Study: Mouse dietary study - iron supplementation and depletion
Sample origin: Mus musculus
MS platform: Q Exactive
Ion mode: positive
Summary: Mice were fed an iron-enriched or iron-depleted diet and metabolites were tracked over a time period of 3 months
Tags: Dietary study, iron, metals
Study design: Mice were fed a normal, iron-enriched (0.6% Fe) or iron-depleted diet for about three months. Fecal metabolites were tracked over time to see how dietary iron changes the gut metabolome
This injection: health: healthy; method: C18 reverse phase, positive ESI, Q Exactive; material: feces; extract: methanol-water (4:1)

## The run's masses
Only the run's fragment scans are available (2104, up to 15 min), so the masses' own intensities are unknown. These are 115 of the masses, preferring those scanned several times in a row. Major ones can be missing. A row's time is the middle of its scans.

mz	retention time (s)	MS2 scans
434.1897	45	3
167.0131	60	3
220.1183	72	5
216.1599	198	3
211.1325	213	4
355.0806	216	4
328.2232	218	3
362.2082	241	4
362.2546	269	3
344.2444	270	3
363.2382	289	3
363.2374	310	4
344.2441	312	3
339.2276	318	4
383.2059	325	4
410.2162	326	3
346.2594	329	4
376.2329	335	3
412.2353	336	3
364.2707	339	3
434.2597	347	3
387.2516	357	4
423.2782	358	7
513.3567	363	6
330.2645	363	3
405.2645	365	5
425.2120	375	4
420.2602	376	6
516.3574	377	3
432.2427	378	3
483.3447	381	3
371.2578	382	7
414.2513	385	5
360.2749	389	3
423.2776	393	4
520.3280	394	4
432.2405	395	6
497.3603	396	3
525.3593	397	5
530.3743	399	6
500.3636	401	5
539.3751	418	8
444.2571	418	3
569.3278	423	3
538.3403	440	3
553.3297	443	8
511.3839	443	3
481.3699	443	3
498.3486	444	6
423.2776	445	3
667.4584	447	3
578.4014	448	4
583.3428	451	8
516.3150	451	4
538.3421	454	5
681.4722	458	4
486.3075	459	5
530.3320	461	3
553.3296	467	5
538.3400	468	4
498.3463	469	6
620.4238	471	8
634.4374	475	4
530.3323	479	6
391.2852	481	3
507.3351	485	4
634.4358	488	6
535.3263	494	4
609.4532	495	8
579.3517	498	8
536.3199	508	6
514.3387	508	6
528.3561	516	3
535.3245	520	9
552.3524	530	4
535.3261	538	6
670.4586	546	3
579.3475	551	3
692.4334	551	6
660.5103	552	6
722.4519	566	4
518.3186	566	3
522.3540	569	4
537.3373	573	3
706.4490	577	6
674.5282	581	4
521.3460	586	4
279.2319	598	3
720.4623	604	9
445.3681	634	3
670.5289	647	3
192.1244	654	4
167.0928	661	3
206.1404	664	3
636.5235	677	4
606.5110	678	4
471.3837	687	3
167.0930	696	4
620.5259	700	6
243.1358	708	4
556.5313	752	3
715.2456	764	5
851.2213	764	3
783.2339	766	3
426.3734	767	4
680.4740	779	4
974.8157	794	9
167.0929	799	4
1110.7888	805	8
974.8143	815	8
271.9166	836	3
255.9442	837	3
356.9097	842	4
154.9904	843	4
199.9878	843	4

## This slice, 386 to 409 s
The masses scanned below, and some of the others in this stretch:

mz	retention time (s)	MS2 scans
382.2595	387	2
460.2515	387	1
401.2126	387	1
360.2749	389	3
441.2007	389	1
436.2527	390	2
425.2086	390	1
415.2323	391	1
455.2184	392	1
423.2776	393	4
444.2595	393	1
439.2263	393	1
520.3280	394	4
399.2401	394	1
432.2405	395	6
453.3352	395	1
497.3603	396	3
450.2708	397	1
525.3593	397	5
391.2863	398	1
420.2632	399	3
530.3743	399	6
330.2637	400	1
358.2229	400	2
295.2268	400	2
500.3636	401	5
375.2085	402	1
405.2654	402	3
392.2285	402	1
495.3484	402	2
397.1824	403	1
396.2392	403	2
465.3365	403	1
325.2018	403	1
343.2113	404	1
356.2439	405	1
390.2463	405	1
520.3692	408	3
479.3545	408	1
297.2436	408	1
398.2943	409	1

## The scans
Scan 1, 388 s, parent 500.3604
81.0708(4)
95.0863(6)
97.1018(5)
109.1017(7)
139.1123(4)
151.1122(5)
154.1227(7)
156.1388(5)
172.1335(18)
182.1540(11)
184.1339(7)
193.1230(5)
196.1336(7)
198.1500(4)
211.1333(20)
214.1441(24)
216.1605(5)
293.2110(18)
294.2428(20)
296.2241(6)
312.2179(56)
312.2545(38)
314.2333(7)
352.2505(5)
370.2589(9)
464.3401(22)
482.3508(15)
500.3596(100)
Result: Ion formula probably C27H50NO7+.
Peaks:
81.0708 C6H9+
95.0863 C7H11+
97.1018 C7H13+
109.1017 C8H13+
139.1123 C9H15O+
151.1122 C10H15O+
154.1227 C9H16NO+
156.1388 C9H18NO+
172.1335 C9H18NO2+
182.1540 C11H20NO+
184.1339 C10H18NO2+
193.1230 C12H17O2+
196.1336 C11H18NO2+
198.1500 C11H20NO2+
211.1333 C12H19O3+
214.1441 C11H20NO3+
216.1605 C11H22NO3+
293.2110 C18H29O3+
294.2428 C18H32NO2+
296.2241 C17H30NO3+
312.2179 C17H30NO4+
312.2545 C18H34NO3+
314.2333 C17H32NO4+
352.2505 C20H34NO4+
370.2589 C20H36NO5+
464.3401 C27H46NO5+ (2 H2O lost)
482.3508 C27H48NO6+ (H2O lost)
500.3596 C27H50NO7+ precursor

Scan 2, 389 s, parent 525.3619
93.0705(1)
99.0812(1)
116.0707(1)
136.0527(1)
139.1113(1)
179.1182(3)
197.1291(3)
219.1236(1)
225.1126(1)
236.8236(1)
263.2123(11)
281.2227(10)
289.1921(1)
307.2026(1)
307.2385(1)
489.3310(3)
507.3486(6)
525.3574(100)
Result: Small ions: 116.0707 C5H10NO2+, 99.0812 C6H11O+, 93.0705 C7H9+.

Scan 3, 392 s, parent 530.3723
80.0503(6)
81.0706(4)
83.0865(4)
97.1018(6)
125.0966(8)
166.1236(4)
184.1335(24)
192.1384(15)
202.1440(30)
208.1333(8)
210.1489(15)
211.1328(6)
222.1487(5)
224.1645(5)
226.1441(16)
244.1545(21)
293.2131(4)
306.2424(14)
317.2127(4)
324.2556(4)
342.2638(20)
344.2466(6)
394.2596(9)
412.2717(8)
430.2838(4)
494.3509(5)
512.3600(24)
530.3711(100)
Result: Ion formula probably C28H52NO8+. A better scan would help confirm this.
Peaks:
80.0503 C5H6N+
81.0706 C6H9+
83.0865 C6H11+
97.1018 C7H13+
125.0966 C8H13O+
166.1236 C10H16NO+
184.1335 C10H18NO2+
192.1384 C12H18NO+
202.1440 C10H20NO3+
208.1333 C12H18NO2+
210.1489 C12H20NO2+
211.1328 C12H19O3+
222.1487 C13H20NO2+
224.1645 C13H22NO2+
226.1441 C12H20NO3+
244.1545 C12H22NO4+
293.2131 C18H29O3+
306.2424 C19H32NO2+
324.2556 C19H34NO3+
342.2638 C19H36NO4+
412.2717 C22H38NO6+
430.2838 C22H40NO7+
494.3509 C28H48NO6+ (2 H2O lost)
512.3600 C28H50NO7+ (H2O lost)
530.3711 C28H52NO8+ precursor

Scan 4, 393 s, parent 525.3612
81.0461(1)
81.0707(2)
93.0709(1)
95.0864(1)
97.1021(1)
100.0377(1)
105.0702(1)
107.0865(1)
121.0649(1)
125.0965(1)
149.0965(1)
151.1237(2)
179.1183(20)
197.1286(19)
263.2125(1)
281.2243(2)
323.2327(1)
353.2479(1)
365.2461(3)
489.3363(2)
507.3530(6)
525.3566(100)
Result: Losses from the precursor: H2O to 507.3530. Small ions: 151.1237 C9H15N2+, 125.0965 C8H13O+, 97.1021 C7H13+, 95.0864 C7H11+, 93.0709 C7H9+, 81.0707 C6H9+.

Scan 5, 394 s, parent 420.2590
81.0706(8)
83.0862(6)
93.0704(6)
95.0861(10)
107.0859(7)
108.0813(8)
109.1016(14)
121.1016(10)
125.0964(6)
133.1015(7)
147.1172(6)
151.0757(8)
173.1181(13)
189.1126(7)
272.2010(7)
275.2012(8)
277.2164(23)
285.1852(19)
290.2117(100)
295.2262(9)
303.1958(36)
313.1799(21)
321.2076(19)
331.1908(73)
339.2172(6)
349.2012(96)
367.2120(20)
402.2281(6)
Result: Composition C20H38NO8+; not identified further.
Peaks:
81.0706 C6H9+
83.0862 C6H11+
93.0704 C7H9+
95.0861 C7H11+
107.0859 C8H11+
109.1016 C8H13+
121.1016 C9H13+
125.0964 C8H13O+
133.1015 C10H13+
147.1172 C11H15+
151.0757 C9H11O2+
173.1181 C9H17O3+
189.1126 C9H17O4+
272.2010 C18H26NO+
275.2012 C18H27O2+
277.2164 C18H29O2+
285.1852 C19H25O2+
290.2117 C18H28NO2+
303.1958 C19H27O3+
321.2076 C19H29O4+
331.1908 C20H27O4+
339.2172 C19H31O5+
349.2012 C20H29O5+
367.2120 C20H31O6+ (2 H2O + NH3 lost)

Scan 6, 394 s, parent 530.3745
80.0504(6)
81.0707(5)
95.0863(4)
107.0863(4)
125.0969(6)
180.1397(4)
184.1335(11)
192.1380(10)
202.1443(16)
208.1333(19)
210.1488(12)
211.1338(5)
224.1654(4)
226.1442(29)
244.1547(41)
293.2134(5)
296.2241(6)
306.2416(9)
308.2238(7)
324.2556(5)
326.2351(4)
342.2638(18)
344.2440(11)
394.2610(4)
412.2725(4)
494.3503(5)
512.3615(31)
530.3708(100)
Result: Small ions: 125.0969 C8H13O+, 107.0863 C8H11+, 95.0863 C7H11+, 81.0707 C6H9+, 80.0504 C5H6N+.

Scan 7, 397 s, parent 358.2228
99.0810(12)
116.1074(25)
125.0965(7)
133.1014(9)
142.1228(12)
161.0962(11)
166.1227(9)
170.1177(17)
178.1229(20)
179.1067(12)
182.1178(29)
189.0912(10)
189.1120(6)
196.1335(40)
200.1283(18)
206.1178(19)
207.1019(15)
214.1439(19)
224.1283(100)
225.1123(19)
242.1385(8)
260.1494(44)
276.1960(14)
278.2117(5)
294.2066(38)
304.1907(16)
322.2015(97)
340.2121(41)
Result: Ion C18H32NO6+, likely [M+H]+ of C18H31NO6; structure open.
Peaks:
99.0810 C6H11O+
116.1074 C6H14NO+
125.0965 C8H13O+
133.1014 C10H13+
142.1228 C8H16NO+
161.0962 C11H13O+
166.1227 C10H16NO+
170.1177 C9H16NO2+
178.1229 C11H16NO+
179.1067 C11H15O2+
182.1178 C10H16NO2+
189.0912 C12H13O2+
189.1120 C9H17O4+
196.1335 C11H18NO2+
200.1283 C10H18NO3+
214.1439 C11H20NO3+
224.1283 C12H18NO3+
225.1123 C12H17O4+
242.1385 C12H20NO4+
260.1494 C12H22NO5+ (C6H10O lost)
276.1960 C17H26NO2+
278.2117 C17H28NO2+ (CH4O4 lost)
294.2066 C17H28NO3+ (CH2O2 + H2O lost)
304.1907 C18H26NO3+ (3 H2O lost)
322.2015 C18H28NO4+ (2 H2O lost)
340.2121 C18H30NO5+ (H2O lost)

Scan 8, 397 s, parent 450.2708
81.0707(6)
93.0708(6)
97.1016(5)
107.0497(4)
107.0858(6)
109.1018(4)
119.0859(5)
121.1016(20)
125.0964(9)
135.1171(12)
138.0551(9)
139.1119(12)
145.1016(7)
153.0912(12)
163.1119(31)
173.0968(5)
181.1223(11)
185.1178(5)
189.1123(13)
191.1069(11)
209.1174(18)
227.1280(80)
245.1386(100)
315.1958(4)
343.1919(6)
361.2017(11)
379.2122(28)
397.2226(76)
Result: Ion C21H40NO9+, likely [M+NH4]+ of C21H36O9; structure open.
Peaks:
81.0707 C6H9+
93.0708 C7H9+
97.1016 C7H13+
107.0858 C8H11+
119.0859 C9H11+
121.1016 C9H13+
125.0964 C8H13O+
135.1171 C10H15+
139.1119 C9H15O+
145.1016 C11H13+
153.0912 C9H13O2+
163.1119 C11H15O+
173.0968 C12H13O+
181.1223 C11H17O2+
185.1178 C10H17O3+
189.1123 C9H17O4+
191.1069 C12H15O2+
209.1174 C12H17O3+
227.1280 C12H19O4+
245.1386 C12H21O5+
315.1958 C20H27O3+
361.2017 C21H29O5+
379.2122 C21H31O6+
397.2226 C21H33O7+ (2 H2O + NH3 lost)

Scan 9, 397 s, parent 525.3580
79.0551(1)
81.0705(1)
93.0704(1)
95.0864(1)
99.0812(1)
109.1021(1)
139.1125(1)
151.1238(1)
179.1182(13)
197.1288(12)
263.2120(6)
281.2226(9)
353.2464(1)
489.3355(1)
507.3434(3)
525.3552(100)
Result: Small ions: 151.1238 C9H15N2+, 139.1125 C9H15O+, 81.0705 C6H9+, 79.0551 C6H7+.

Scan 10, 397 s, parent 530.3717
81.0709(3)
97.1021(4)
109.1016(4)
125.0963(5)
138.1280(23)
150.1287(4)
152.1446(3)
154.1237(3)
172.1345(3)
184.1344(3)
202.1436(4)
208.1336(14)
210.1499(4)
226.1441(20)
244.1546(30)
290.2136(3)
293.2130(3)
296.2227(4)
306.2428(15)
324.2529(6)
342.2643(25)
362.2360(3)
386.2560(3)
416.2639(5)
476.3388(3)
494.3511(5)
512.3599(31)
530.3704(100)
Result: Ion formula probably C28H52NO8+.
Peaks:
81.0709 C6H9+
97.1021 C7H13+
109.1016 C8H13+
125.0963 C8H13O+
138.1280 C9H16N+
150.1287 C10H16N+
152.1446 C10H18N+
154.1237 C9H16NO+
172.1345 C9H18NO2+
184.1344 C10H18NO2+
202.1436 C10H20NO3+
208.1336 C12H18NO2+
210.1499 C12H20NO2+
226.1441 C12H20NO3+
244.1546 C12H22NO4+
290.2136 C18H28NO2+
293.2130 C18H29O3+
296.2227 C17H30NO3+
306.2428 C19H32NO2+
324.2529 C19H34NO3+
342.2643 C19H36NO4+
386.2560 C20H36NO6+
416.2639 C21H38NO7+
476.3388 C28H46NO5+ (3 H2O lost)
494.3511 C28H48NO6+ (2 H2O lost)
512.3599 C28H50NO7+ (H2O lost)
530.3704 C28H52NO8+ precursor

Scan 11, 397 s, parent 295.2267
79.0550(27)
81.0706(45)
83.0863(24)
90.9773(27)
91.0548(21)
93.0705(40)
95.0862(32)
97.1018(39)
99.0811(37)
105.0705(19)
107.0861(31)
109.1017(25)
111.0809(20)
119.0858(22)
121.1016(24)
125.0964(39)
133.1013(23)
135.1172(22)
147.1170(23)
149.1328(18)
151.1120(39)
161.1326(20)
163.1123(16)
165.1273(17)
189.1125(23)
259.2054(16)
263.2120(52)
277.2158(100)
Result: Composition C18H31O3+; not identified further.
Peaks:
79.0550 C6H7+
81.0706 C6H9+
83.0863 C6H11+
91.0548 C7H7+
93.0705 C7H9+
95.0862 C7H11+
97.1018 C7H13+
99.0811 C6H11O+
105.0705 C8H9+
107.0861 C8H11+
109.1017 C8H13+
111.0809 C7H11O+
119.0858 C9H11+
121.1016 C9H13+
125.0964 C8H13O+
133.1013 C10H13+
135.1172 C10H15+
147.1170 C11H15+
149.1328 C11H17+
151.1120 C10H15O+
161.1326 C12H17+
163.1123 C11H15O+
165.1273 C11H17O+
259.2054 C18H27O+ (2 H2O lost)

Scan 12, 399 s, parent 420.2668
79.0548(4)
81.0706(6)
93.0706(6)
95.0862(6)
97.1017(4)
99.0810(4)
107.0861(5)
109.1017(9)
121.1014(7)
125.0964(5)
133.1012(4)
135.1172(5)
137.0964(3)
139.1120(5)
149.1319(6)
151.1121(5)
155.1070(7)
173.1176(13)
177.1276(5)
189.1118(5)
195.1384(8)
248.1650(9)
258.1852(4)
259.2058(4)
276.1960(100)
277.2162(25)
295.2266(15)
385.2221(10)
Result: Tentative formulas, best first: C24H39NO3P+, score 0.11. Small ions: 121.1014 C9H13+, 109.1017 C8H13+, 95.0862 C7H11+, 93.0706 C7H9+, 81.0706 C6H9+.

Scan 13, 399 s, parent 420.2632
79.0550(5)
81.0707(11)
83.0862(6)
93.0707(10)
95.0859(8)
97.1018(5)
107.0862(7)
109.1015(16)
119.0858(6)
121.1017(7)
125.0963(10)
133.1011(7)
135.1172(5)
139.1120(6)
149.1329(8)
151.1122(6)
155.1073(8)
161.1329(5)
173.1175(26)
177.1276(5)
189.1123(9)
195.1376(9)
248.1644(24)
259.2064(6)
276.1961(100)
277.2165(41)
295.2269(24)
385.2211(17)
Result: Small ions: 161.1329 C12H17+, 155.1073 C9H15O2+, 149.1329 C11H17+, 135.1172 C10H15+, 133.1011 C10H13+, 121.1017 C9H13+, 119.0858 C9H11+, 109.1015 C8H13+, 107.0862 C8H11+, 95.0859 C7H11+, 93.0707 C7H9+, 83.0862 C6H11+, 81.0707 C6H9+, 79.0550 C6H7+.

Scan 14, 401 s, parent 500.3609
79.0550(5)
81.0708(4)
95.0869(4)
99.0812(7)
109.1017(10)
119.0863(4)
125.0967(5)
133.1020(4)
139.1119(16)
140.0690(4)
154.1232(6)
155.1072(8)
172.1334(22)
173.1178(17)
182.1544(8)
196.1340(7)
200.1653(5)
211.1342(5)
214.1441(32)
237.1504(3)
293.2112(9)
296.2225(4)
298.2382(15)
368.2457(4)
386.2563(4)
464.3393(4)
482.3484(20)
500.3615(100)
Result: Ion formula probably C27H50NO7+. A better scan would help confirm this.
Peaks:
79.0550 C6H7+
81.0708 C6H9+
99.0812 C6H11O+
109.1017 C8H13+
119.0863 C9H11+
125.0967 C8H13O+
133.1020 C10H13+
139.1119 C9H15O+
154.1232 C9H16NO+
155.1072 C9H15O2+
172.1334 C9H18NO2+
173.1178 C9H17O3+
182.1544 C11H20NO+
196.1340 C11H18NO2+
200.1653 C11H22NO2+
211.1342 C12H19O3+
214.1441 C11H20NO3+
237.1504 C14H21O3+
293.2112 C18H29O3+
296.2225 C17H30NO3+
298.2382 C17H32NO3+
368.2457 C20H34NO5+
386.2563 C20H36NO6+
464.3393 C27H46NO5+ (2 H2O lost)
482.3484 C27H48NO6+ (H2O lost)
500.3615 C27H50NO7+ precursor

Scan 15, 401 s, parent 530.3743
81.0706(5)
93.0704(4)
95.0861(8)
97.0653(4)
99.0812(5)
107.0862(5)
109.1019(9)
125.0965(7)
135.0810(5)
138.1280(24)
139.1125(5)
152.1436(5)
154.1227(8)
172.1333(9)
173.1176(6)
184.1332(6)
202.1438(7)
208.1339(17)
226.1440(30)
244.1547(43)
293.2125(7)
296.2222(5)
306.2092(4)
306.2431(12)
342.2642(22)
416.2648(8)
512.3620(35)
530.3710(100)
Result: Small ions: 152.1436 C10H18N+, 139.1125 C9H15O+, 138.1280 C9H16N+, 135.0810 C9H11O+, 125.0965 C8H13O+, 109.1019 C8H13+, 107.0862 C8H11+, 99.0812 C6H11O+, 97.0653 C6H9O+, 95.0861 C7H11+, 93.0704 C7H9+, 81.0706 C6H9+.

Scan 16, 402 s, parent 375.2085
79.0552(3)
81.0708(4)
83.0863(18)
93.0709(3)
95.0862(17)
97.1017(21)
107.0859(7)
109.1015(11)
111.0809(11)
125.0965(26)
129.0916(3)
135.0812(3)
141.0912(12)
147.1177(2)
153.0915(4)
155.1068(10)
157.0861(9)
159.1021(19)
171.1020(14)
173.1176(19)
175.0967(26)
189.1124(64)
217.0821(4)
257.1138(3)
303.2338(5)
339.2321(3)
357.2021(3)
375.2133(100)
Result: Small ions: 135.0812 C9H11O+, 111.0809 C7H11O+, 109.1015 C8H13+, 107.0859 C8H11+, 97.1017 C7H13+, 95.0862 C7H11+, 93.0709 C7H9+, 83.0863 C6H11+, 81.0708 C6H9+.

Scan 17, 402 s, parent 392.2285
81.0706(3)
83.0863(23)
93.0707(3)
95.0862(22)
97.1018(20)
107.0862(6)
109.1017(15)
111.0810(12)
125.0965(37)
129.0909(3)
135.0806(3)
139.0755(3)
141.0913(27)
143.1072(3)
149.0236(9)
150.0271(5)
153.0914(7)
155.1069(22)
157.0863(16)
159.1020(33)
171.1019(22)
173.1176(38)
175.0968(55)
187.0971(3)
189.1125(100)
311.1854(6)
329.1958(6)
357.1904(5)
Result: Ion C18H34NO8+, likely [M+NH4]+ of C18H30O8; structure open.
Peaks:
83.0863 C6H11+
95.0862 C7H11+
97.1018 C7H13+
107.0862 C8H11+
109.1017 C8H13+
111.0810 C7H11O+
125.0965 C8H13O+
141.0913 C8H13O2+
149.0236 C8H5O3+
153.0914 C9H13O2+
155.1069 C9H15O2+
157.0863 C8H13O3+
159.1020 C8H15O3+
171.1019 C9H15O3+
173.1176 C9H17O3+
175.0968 C8H15O4+
189.1125 C9H17O4+
311.1854 C17H27O5+
329.1958 C17H29O6+ (CH5NO2 lost)
357.1904 C18H29O7+ (H2O + NH3 lost)
Ranked candidates for C18H30O8 [M+NH4]+:
O=C(O)CCCCCCCC(=O)OCOC(=O)CCCCCCC(=O)O (in silico) (0.22)
9-(8-carboxyoctanoylperoxy)-9-oxononanoic acid, O=C(O)CCCCCCCC(=O)OOC(=O)CCCCCCCC(=O)O (0.06)
other (0.72)

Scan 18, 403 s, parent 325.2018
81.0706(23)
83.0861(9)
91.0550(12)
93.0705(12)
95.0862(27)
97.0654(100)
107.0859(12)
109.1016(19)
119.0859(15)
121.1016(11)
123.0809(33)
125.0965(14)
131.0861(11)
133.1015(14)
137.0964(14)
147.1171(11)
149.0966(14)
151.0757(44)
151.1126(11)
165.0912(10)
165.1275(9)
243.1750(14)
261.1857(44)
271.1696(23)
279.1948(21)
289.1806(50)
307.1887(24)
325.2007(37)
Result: Composition C18H29O5+; not identified further.
Peaks:
81.0706 C6H9+
83.0861 C6H11+
91.0550 C7H7+
93.0705 C7H9+
95.0862 C7H11+
97.0654 C6H9O+
107.0859 C8H11+
109.1016 C8H13+
119.0859 C9H11+
121.1016 C9H13+
123.0809 C8H11O+
125.0965 C8H13O+
131.0861 C10H11+
133.1015 C10H13+
137.0964 C9H13O+
147.1171 C11H15+
149.0966 C10H13O+
151.0757 C9H11O2+
151.1126 C10H15O+
165.0912 C10H13O2+
165.1275 C11H17O+
243.1750 C17H23O+
261.1857 C17H25O2+ (CH2O2 + H2O lost)
271.1696 C18H23O2+ (3 H2O lost)
289.1806 C18H25O3+ (2 H2O lost)
325.2007 C18H29O5+ precursor

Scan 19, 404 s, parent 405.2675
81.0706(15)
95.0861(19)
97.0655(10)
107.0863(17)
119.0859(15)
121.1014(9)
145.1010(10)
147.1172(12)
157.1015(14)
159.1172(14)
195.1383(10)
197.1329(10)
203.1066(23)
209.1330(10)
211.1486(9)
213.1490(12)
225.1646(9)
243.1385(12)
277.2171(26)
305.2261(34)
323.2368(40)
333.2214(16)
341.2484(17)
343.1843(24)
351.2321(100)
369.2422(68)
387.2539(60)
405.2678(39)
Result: Small ions: 159.1172 C12H15+, 157.1015 C12H13+, 147.1172 C11H15+, 145.1010 C11H13+, 121.1014 C9H13+, 119.0859 C9H11+, 107.0863 C8H11+, 97.0655 C6H9O+, 95.0861 C7H11+, 81.0706 C6H9+.

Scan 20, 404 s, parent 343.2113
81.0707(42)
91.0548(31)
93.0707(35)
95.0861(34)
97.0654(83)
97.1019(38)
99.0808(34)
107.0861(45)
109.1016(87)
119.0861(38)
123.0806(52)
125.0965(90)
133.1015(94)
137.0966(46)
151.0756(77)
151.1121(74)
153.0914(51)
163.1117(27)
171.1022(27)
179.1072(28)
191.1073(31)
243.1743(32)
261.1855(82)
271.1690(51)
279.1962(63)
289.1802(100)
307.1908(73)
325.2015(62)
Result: Composition C18H31O6+; not identified further.
Peaks:
81.0707 C6H9+
91.0548 C7H7+
93.0707 C7H9+
95.0861 C7H11+
97.0654 C6H9O+
97.1019 C7H13+
99.0808 C6H11O+
107.0861 C8H11+
109.1016 C8H13+
119.0861 C9H11+
123.0806 C8H11O+
125.0965 C8H13O+
133.1015 C10H13+
137.0966 C9H13O+
151.0756 C9H11O2+
151.1121 C10H15O+
153.0914 C9H13O2+
163.1117 C11H15O+
171.1022 C9H15O3+
179.1072 C11H15O2+
243.1743 C17H23O+
261.1855 C17H25O2+
271.1690 C18H23O2+
279.1962 C17H27O3+ (CH2O2 + H2O lost)
289.1802 C18H25O3+ (3 H2O lost)
307.1908 C18H27O4+ (2 H2O lost)
325.2015 C18H29O5+ (H2O lost)

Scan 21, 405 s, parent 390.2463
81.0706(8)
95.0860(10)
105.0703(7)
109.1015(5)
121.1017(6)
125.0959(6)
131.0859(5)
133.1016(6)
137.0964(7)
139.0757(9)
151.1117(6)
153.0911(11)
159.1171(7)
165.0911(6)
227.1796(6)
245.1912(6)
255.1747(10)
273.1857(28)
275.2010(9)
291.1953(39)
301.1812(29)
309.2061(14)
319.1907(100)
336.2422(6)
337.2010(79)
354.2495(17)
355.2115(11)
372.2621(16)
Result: Tentative formulas, best first: C17H37NNaO7+, score 0.08. Small ions: 159.1171 C12H15+, 133.1016 C10H13+, 131.0859 C10H11+, 121.1017 C9H13+, 109.1015 C8H13+, 105.0703 C8H9+, 95.0860 C7H11+, 81.0706 C6H9+.

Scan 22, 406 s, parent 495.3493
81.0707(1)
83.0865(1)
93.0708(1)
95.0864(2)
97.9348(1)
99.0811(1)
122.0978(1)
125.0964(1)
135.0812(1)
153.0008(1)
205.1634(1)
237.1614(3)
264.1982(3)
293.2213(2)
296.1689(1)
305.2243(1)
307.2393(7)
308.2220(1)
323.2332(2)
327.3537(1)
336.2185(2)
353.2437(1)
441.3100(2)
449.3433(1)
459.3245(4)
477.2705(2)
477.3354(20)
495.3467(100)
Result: Small ions: 135.0812 C9H11O+, 99.0811 C6H11O+, 95.0864 C7H11+, 93.0708 C7H9+, 83.0865 C6H11+, 81.0707 C6H9+.

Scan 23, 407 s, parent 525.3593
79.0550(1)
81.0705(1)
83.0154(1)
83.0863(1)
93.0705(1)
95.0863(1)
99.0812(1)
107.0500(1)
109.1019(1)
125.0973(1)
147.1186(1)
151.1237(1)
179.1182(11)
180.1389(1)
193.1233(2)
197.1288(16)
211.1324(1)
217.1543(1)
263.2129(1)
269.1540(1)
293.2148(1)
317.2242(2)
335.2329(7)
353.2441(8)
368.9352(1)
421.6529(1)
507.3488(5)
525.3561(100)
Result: Losses from the precursor: H2O to 507.3488. Small ions: 151.1237 C9H15N2+, 125.0973 C8H13O+, 109.1019 C8H13+, 99.0812 C6H11O+, 95.0863 C7H11+, 83.0863 C6H11+, 79.0550 C6H7+.

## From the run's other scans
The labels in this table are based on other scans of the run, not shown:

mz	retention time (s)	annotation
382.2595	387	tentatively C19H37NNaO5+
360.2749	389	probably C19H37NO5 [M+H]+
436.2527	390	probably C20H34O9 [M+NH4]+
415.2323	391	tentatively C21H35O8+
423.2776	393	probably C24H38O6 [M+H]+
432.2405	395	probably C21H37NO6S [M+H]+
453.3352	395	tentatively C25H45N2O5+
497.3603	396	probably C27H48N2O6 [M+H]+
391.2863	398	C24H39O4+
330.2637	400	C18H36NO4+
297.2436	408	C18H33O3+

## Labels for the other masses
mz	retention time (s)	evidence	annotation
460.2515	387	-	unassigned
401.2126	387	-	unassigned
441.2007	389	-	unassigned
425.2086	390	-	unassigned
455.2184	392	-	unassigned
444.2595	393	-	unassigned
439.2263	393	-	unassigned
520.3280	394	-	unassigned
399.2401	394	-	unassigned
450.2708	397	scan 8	probably C21H36O9 [M+NH4]+
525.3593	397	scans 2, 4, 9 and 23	unassigned
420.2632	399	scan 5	C20H38NO8+
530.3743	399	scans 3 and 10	tentatively C28H52NO8+
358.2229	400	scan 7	probably C18H31NO6 [M+H]+
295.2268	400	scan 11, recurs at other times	C18H31O3+ (perhaps background, or a peak's tail)
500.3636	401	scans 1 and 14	tentatively C27H50NO7+
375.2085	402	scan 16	unassigned
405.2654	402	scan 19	unassigned
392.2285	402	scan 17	probably C18H30O8 [M+NH4]+
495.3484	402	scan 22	unassigned
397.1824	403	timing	probably [M+Na]+ of the molecule that gives 392.2285 (C18H30O8)
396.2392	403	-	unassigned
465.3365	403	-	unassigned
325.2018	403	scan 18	C18H29O5+
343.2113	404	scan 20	C18H31O6+
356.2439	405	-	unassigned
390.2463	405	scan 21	unassigned
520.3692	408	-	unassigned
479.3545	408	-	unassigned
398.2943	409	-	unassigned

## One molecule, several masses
- At 402 s, 2 masses probably come from one molecule, C18H30O8: 392.2285 [M+NH4]+ and 397.1824 [M+Na]+.